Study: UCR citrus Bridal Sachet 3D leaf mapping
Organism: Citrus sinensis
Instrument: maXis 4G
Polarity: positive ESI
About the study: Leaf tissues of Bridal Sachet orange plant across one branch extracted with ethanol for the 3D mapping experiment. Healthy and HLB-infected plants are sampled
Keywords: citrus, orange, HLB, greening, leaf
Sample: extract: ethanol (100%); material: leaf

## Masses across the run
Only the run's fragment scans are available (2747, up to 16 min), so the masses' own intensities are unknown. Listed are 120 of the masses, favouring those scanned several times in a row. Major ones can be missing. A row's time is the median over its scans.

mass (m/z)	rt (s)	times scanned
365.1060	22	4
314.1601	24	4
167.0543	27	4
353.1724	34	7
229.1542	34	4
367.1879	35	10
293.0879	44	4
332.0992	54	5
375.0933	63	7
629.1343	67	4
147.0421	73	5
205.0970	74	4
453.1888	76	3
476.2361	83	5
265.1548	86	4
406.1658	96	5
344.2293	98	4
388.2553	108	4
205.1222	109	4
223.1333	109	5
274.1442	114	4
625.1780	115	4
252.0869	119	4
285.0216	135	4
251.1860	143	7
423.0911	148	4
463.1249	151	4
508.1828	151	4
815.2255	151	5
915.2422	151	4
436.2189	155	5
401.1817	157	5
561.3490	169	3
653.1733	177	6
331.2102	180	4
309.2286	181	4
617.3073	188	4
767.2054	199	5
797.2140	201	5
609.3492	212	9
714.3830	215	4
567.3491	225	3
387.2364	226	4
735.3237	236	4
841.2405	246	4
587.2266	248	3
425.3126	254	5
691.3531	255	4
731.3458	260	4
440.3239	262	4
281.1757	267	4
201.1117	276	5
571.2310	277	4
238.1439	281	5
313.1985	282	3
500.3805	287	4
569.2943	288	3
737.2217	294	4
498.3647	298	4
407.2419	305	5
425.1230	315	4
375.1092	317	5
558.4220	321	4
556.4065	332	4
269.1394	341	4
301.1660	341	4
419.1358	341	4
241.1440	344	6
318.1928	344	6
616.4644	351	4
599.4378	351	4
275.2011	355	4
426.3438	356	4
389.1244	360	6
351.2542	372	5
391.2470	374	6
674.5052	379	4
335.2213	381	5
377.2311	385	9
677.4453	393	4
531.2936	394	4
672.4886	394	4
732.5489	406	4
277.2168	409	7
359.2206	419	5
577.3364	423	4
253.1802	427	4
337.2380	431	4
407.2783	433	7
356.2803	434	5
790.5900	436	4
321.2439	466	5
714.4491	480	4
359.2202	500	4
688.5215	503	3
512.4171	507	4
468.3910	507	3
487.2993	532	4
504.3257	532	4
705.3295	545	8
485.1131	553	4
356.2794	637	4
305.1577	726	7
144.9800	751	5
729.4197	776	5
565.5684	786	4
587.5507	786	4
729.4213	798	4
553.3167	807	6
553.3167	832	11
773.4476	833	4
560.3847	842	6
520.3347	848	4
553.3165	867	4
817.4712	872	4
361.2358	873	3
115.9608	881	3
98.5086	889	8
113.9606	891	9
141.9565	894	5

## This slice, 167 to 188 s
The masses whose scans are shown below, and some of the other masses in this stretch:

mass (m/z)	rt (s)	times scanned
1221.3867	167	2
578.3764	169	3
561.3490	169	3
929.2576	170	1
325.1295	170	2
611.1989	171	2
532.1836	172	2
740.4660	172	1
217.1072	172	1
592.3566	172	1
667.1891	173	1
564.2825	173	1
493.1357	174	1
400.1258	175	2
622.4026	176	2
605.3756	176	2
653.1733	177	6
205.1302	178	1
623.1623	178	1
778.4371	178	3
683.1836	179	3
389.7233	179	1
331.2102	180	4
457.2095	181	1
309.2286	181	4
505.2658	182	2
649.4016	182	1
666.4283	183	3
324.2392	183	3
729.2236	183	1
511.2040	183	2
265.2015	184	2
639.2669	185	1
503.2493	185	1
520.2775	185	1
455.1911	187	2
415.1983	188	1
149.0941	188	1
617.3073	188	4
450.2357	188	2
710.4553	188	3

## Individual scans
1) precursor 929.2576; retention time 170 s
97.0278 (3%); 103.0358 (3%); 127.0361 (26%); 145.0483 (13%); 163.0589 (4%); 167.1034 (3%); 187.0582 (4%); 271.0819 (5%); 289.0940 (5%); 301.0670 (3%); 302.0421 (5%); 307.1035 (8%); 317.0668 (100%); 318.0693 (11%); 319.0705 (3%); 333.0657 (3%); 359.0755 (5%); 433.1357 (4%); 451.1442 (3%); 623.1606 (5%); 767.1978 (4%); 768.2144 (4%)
Best ion formula, uncertain: C40H49O25+. A better scan would help confirm this.

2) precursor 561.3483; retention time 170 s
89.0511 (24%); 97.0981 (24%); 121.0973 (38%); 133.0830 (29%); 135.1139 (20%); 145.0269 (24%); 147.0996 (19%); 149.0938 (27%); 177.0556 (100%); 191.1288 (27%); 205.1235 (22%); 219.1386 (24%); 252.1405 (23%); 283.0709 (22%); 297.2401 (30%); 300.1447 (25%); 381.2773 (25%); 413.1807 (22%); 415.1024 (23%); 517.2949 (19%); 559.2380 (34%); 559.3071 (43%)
Best ion formula, uncertain: C25H53O13+. A better scan would help confirm this. Much of the strong signal is not assigned to this ion.

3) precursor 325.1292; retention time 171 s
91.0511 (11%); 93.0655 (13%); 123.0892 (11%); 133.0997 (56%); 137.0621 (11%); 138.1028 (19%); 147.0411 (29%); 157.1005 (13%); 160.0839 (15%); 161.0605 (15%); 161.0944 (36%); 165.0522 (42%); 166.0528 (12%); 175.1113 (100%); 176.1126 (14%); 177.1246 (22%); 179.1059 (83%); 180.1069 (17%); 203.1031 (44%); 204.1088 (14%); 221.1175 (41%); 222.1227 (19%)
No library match. No confident formula. Fragments with one fitting formula: 157.1005 C12H13+.

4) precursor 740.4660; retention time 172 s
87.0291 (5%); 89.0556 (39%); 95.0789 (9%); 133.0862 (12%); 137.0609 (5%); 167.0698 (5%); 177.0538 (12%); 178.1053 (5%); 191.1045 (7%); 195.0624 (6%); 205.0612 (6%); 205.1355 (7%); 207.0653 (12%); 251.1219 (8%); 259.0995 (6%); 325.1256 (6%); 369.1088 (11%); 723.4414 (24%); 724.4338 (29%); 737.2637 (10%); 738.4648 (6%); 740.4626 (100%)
Best ion formula, uncertain: C32H70NO17+.

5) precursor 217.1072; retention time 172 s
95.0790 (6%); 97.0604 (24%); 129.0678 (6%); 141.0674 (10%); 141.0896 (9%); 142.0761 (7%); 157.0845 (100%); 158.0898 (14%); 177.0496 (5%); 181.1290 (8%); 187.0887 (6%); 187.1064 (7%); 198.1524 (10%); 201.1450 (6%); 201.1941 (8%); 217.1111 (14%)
Best ion formula, uncertain: C10H17O5+.
Peak formulas, by exact mass: 141.0896 C8H13O2+ (loss of C2H4O3); 157.0845 C8H13O3+ (loss of C2H4O2)
Structure candidates for C10H16O5 [M+H]+, most likely first: [(2S,3S,4S)-3-acetyloxy-2-methyloxan-4-yl] acetate, CC(=O)OC1CCOC(C)C1OC(C)=O 0.05; [(1R,3R)-3-acetyloxy-5-hydroxycyclohexyl] acetate, CC(=O)OC1CC(O)CC(OC(C)=O)C1 0.05; (6-acetyloxy-2-methyloxan-3-yl) acetate, CC(=O)OC1CCC(OC(C)=O)C(C)O1 0.05; methyl (2S,4R,6S)-4-acetyloxy-6-methyloxane-2-carboxylate, COC(=O)C1CC(OC(C)=O)CC(C)O1 0.04; none of these 0.81

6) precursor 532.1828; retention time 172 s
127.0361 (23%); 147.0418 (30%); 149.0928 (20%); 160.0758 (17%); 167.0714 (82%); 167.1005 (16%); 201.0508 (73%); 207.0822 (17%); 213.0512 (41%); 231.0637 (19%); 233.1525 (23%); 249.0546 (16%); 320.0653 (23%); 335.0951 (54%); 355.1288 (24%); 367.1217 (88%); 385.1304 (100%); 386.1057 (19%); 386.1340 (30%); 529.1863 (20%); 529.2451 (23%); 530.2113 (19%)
Best ion formula, uncertain: C26H30NO11+.
Peak formulas, by exact mass: 160.0758 C10H10NO+; 167.0714 C12H9N+•; 231.0637 C13H11O4+; 233.1525 C15H21O2+; 249.0546 C16H9O3+; 320.0653 C19H12O5+•; 335.0951 C13H19O10+ (loss of C13H11NO); 367.1217 C14H23O11+ (loss of C12H7N); 385.1304 C24H19NO4+•; 386.1057 C16H20NO10+ (loss of C10H10O)

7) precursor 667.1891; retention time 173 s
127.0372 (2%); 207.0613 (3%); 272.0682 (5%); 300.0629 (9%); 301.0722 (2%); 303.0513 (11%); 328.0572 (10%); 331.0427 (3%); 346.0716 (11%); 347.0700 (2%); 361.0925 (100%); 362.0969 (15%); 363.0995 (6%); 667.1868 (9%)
C30H35O17+; most likely C30H34O17 as [M+H]+. No structure assigned. Class: Flavonoids.
Peak formulas, by exact mass: 361.0925 C18H17O8+; 667.1868 C30H35O17+ precursor
Structure candidates for C30H34O17 [M+H]+, most likely first: COc1cc(-c2cc(=O)c3c(O)c(OC)c(OC4OC(COC(=O)CC(C)(O)CC(=O)O)C(O)C(O)C4O)c(OC)c3o2)ccc1O 0.13; COc1cc(-c2cc(=O)c3c(O)c(OC)c(O)c(OC)c3o2)ccc1OC1OC(COC(=O)CC(C)(O)CC(=O)O)C(O)C(O)C1O 0.09; COc1cc(-c2cc(=O)c3c(O)c(OC)c(OC4OC(COC(=O)CC(C)(O)CC(=O)O)C(O)C(O)C4O)cc3o2)cc(OC)c1O (in silico) 0.07; none of these 0.71

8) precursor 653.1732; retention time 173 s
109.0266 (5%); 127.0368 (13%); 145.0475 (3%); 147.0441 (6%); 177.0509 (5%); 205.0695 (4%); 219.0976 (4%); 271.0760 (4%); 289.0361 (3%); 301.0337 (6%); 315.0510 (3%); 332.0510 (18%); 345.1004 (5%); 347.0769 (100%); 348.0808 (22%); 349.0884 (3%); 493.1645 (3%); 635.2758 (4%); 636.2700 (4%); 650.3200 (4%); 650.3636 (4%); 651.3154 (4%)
C29H33O17+; most likely C29H32O17 as [M+H]+. No structure assigned.
Peak formulas, by exact mass: 147.0441 C9H7O2+; 301.0337 C15H9O7+; 332.0510 C16H12O8+•; 345.1004 C11H21O12+; 347.0769 C17H15O8+
Structure candidates for C29H32O17 [M+H]+, most likely first: COc1cc(-c2oc3c(OC)c(O)cc(O)c3c(=O)c2OC2OC(COC(=O)CC(C)(O)CC(=O)O)C(O)C(O)C2O)ccc1O 0.29; COc1cc(-c2oc3cc(O)c(OC)c(O)c3c(=O)c2OC2OC(COC(=O)CC(C)(O)CC(=O)O)C(O)C(O)C2O)ccc1O (in silico) 0.07; none of these 0.64

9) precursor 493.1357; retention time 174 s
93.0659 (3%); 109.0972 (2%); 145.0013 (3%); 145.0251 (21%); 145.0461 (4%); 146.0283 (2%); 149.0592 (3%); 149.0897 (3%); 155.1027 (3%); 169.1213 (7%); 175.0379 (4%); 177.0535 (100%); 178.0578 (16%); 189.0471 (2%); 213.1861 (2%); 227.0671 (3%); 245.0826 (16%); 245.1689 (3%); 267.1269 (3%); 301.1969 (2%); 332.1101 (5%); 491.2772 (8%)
Ion formula C23H25O12+; adduct and structure open.
Peak formulas, by exact mass: 169.1213 C10H17O2+; 177.0535 C10H9O3+

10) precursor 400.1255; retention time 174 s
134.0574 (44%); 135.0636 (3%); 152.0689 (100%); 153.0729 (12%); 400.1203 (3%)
C17H22NO10+; most likely C17H21NO10 as [M+H]+. No structure assigned.
Peak formulas, by exact mass: 152.0689 C8H10NO2+; 400.1203 C17H22NO10+ precursor
Structure candidates for C17H21NO10 [M+H]+, most likely first: CNc1ccccc1C(=O)OC1OC(COC(=O)CC(=O)O)C(O)C(O)C1O (in silico) 0.14; none of these 0.86

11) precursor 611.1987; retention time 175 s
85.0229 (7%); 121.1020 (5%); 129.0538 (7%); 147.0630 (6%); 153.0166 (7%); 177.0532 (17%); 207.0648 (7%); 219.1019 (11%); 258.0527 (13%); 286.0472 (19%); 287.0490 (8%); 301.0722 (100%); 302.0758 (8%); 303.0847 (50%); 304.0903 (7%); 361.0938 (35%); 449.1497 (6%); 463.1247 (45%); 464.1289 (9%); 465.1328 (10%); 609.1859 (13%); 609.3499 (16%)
Ion formula C28H35O15+; adduct and structure open. Class: Flavonoids.
Peak formulas, by exact mass: 129.0538 C6H9O3+; 153.0166 C7H5O4+; 177.0532 C10H9O3+; 207.0648 C11H11O4+; 219.1019 C13H15O3+; 258.0527 C14H10O5+•; 286.0472 C15H10O6+•; 303.0847 C16H15O6+; 361.0938 C11H21O13+; 463.1247 C22H23O11+ (loss of C6H12O4)

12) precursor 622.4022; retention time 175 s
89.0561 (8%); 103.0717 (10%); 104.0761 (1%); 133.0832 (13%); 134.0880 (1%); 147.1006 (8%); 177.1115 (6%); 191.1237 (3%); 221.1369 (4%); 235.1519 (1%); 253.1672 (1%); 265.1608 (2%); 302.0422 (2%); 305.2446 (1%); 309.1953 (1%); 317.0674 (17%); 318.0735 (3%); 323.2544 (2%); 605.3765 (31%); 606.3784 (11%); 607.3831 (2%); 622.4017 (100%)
Best ion formula, uncertain: C27H60NO14+. A better scan would help confirm this.

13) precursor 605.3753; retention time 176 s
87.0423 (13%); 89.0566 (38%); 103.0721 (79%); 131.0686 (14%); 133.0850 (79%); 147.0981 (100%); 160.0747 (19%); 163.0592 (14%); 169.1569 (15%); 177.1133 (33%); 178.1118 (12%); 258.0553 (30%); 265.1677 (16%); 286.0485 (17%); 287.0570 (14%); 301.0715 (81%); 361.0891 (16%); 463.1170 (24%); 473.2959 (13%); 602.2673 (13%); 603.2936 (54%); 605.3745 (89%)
Best ion formula, uncertain: C27H57O14+. Much of the strong signal is not assigned to this ion.

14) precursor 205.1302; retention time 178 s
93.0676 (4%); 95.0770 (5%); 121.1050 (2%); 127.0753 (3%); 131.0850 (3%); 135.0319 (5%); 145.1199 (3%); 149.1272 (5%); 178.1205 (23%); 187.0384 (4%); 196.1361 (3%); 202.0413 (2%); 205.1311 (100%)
Best ion formula, uncertain: C10H18N2NaO+. A better scan would help confirm this.
Peak formulas, by exact mass: 131.0850 C10H11+; 178.1205 C9H17NNaO+ (loss of HCN); 205.1311 C10H18N2NaO+ precursor

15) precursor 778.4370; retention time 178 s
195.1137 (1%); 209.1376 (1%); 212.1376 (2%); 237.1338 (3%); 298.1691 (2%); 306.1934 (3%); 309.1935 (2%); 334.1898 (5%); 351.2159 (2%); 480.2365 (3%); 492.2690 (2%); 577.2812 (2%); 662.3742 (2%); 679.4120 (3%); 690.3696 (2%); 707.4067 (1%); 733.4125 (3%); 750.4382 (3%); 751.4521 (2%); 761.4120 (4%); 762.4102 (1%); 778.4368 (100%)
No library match. No confident formula. Mass differences fit CO to 750.4382, CH3NO to 733.4125.

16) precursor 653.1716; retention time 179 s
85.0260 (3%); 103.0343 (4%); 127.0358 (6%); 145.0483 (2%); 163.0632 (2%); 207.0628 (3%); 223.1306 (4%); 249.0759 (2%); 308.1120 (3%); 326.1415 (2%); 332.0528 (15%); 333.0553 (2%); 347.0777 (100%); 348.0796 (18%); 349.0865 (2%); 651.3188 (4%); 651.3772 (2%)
Ion formula C29H33O17+; adduct and structure open. A better scan would help confirm this.

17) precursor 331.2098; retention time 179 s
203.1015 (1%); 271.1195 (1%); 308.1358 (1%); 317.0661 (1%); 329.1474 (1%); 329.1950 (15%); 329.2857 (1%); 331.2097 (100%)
Ion formula C15H32NaO6+; adduct and structure open. This ion alone may not settle the call.

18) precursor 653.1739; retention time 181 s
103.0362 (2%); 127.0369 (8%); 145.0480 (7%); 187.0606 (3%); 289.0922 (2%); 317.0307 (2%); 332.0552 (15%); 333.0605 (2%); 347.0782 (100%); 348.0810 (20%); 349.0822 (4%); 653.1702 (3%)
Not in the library, but it fragments like Spinacetin 3-gentiobioside (COc1cc(-c2oc3cc(O)c(OC)c(O)c3c(=O)c2OC2OC(COC3OC(CO)C(O)C(O)C3O)C(O)C(O)C2O)ccc1O) offset by -18.0106 = -H2O. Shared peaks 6, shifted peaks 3. That gives C29H33O17+. Probably water lost: an anhydro form, or an in-source dehydration ion of the same compound; the site is not known. The formula is firmer than the structure.
Peak formulas, by exact mass: 145.0480 C6H9O4+; 347.0782 C10H19O13+; 653.1702 C29H33O17+ precursor

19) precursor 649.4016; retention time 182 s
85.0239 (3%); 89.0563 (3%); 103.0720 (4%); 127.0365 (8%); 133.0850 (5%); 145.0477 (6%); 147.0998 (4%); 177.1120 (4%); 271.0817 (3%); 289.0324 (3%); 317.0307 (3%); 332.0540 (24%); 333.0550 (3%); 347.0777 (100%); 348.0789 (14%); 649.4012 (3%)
Best ion formula, uncertain: C29H61O15+. This ion alone may not settle the call.

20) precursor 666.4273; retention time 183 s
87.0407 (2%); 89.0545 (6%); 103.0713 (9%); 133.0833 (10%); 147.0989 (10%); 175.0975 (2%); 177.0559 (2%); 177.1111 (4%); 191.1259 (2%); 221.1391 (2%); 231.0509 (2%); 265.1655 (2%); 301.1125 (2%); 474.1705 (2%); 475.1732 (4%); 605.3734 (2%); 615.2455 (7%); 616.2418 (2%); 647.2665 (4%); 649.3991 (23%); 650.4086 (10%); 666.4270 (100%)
C29H64NO15+; most likely C29H60O15 as [M+NH4]+. No structure assigned.

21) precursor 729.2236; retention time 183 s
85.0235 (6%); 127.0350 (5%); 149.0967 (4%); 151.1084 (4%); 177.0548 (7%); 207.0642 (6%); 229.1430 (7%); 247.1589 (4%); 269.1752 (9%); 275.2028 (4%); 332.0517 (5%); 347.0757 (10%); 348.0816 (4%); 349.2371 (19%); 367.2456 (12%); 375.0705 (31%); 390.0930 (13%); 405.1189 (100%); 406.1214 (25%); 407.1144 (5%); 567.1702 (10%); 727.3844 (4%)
C32H41O19+; most likely C32H40O19 as [M+H]+. No structure assigned.
Peak formulas, by exact mass: 177.0548 C10H9O3+; 207.0642 C11H11O4+; 229.1430 C12H21O4+; 269.1752 C15H25O4+; 347.0757 C17H15O8+; 349.2371 C21H33O4+; 367.2456 C21H35O5+; 375.0705 C18H15O9+; 390.0930 C19H18O9+•; 405.1189 C20H21O9+; 407.1144 C16H23O12+; 567.1702 C26H31O14+ (loss of C6H10O5)

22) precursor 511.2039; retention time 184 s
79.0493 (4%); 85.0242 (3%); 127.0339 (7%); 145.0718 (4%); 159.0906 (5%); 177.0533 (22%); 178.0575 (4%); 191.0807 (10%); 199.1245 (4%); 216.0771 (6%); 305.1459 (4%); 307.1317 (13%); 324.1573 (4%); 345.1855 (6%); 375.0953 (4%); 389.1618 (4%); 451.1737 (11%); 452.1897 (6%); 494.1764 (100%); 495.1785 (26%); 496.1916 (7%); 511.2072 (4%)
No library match. No confident formula. Mass differences fit NH3 to 494.1764. Fragments with one fitting formula: 159.0906 C10H11N2+.

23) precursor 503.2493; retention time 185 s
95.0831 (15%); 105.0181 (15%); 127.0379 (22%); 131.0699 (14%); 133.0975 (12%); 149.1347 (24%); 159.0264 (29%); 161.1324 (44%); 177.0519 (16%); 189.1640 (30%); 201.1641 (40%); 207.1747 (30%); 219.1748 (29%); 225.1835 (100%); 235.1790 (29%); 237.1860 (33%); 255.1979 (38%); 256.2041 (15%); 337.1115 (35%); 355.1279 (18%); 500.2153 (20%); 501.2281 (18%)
Ion formula C24H39O11+; adduct and structure open.
Peak formulas, by exact mass: 105.0181 C3H5O4+; 127.0379 C6H7O3+; 131.0699 C6H11O3+; 161.1324 C12H17+; 189.1640 C14H21+; 201.1641 C15H21+; 207.1747 C14H23O+; 219.1748 C15H23O+; 225.1835 C14H25O2+; 337.1115 C13H21O10+ (loss of C11H18O)

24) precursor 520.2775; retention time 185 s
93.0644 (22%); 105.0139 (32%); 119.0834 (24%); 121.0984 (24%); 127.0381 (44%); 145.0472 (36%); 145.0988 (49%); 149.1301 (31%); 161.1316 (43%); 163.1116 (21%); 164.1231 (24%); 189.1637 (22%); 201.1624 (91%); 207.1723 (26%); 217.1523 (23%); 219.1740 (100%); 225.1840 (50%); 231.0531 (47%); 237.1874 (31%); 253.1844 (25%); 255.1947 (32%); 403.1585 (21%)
Best ion formula, uncertain: C24H42NO11+. A better scan would help confirm this.

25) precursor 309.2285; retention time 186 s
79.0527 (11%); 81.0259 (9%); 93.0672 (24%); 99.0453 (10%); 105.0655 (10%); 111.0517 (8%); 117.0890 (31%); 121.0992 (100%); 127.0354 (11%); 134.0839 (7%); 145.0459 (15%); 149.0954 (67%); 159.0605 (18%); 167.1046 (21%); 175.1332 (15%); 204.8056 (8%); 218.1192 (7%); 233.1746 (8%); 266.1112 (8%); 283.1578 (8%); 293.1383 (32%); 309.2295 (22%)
Best ion formula, uncertain: C15H33O6+. A better scan would help confirm this. Much of the strong signal is not assigned to this ion.

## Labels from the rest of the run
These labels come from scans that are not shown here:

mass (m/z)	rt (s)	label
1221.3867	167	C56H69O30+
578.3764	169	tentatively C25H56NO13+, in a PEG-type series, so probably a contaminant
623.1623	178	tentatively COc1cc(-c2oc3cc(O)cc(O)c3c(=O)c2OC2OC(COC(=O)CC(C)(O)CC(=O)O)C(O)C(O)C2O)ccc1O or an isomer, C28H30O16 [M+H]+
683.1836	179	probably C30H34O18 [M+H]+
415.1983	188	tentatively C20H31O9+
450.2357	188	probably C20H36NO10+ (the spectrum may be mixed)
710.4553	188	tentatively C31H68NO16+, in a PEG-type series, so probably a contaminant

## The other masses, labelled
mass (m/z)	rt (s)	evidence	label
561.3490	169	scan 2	tentatively C25H53O13+ (the spectrum may be mixed), in a PEG-type series, so probably a contaminant
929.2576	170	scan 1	tentatively C40H49O25+
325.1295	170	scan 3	unknown
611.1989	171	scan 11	C28H35O15+
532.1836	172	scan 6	tentatively C26H30NO11+
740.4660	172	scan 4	tentatively C32H70NO17+, in a PEG-type series, so probably a contaminant
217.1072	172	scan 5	tentatively C10H17O5+
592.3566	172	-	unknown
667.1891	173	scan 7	probably C30H34O17 [M+H]+
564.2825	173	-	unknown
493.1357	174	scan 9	C23H25O12+
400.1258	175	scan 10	probably C17H21NO10 [M+H]+
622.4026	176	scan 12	tentatively C27H60NO14+, in a PEG-type series, so probably a contaminant
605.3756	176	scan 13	tentatively C27H57O14+ (the spectrum may be mixed), in a PEG-type series, so probably a contaminant
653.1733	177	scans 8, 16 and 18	probably C29H32O17 [M+H]+
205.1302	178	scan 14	tentatively C10H18N2NaO+
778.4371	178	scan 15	unknown
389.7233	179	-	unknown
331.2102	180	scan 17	probably C15H32NaO6+
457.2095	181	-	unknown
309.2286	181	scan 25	tentatively C15H33O6+ (the spectrum may be mixed)
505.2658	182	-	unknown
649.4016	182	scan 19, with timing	probably [M+H]+ of the molecule that gives 666.4283 (C29H60O15), in a PEG-type series, so probably a contaminant
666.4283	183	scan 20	probably C29H60O15 [M+NH4]+, in a PEG-type series, so probably a contaminant
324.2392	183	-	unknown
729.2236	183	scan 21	probably C32H40O19 [M+H]+
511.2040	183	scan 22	unknown
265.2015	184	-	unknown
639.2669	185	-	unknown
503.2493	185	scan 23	C24H39O11+
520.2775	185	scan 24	tentatively C24H42NO11+
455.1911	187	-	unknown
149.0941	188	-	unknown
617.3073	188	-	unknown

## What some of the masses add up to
- At 183 s, 2 masses probably come from one molecule, C29H60O15, in a PEG-type series, so probably a contaminant: 666.4283 [M+NH4]+ and 649.4016 [M+H]+.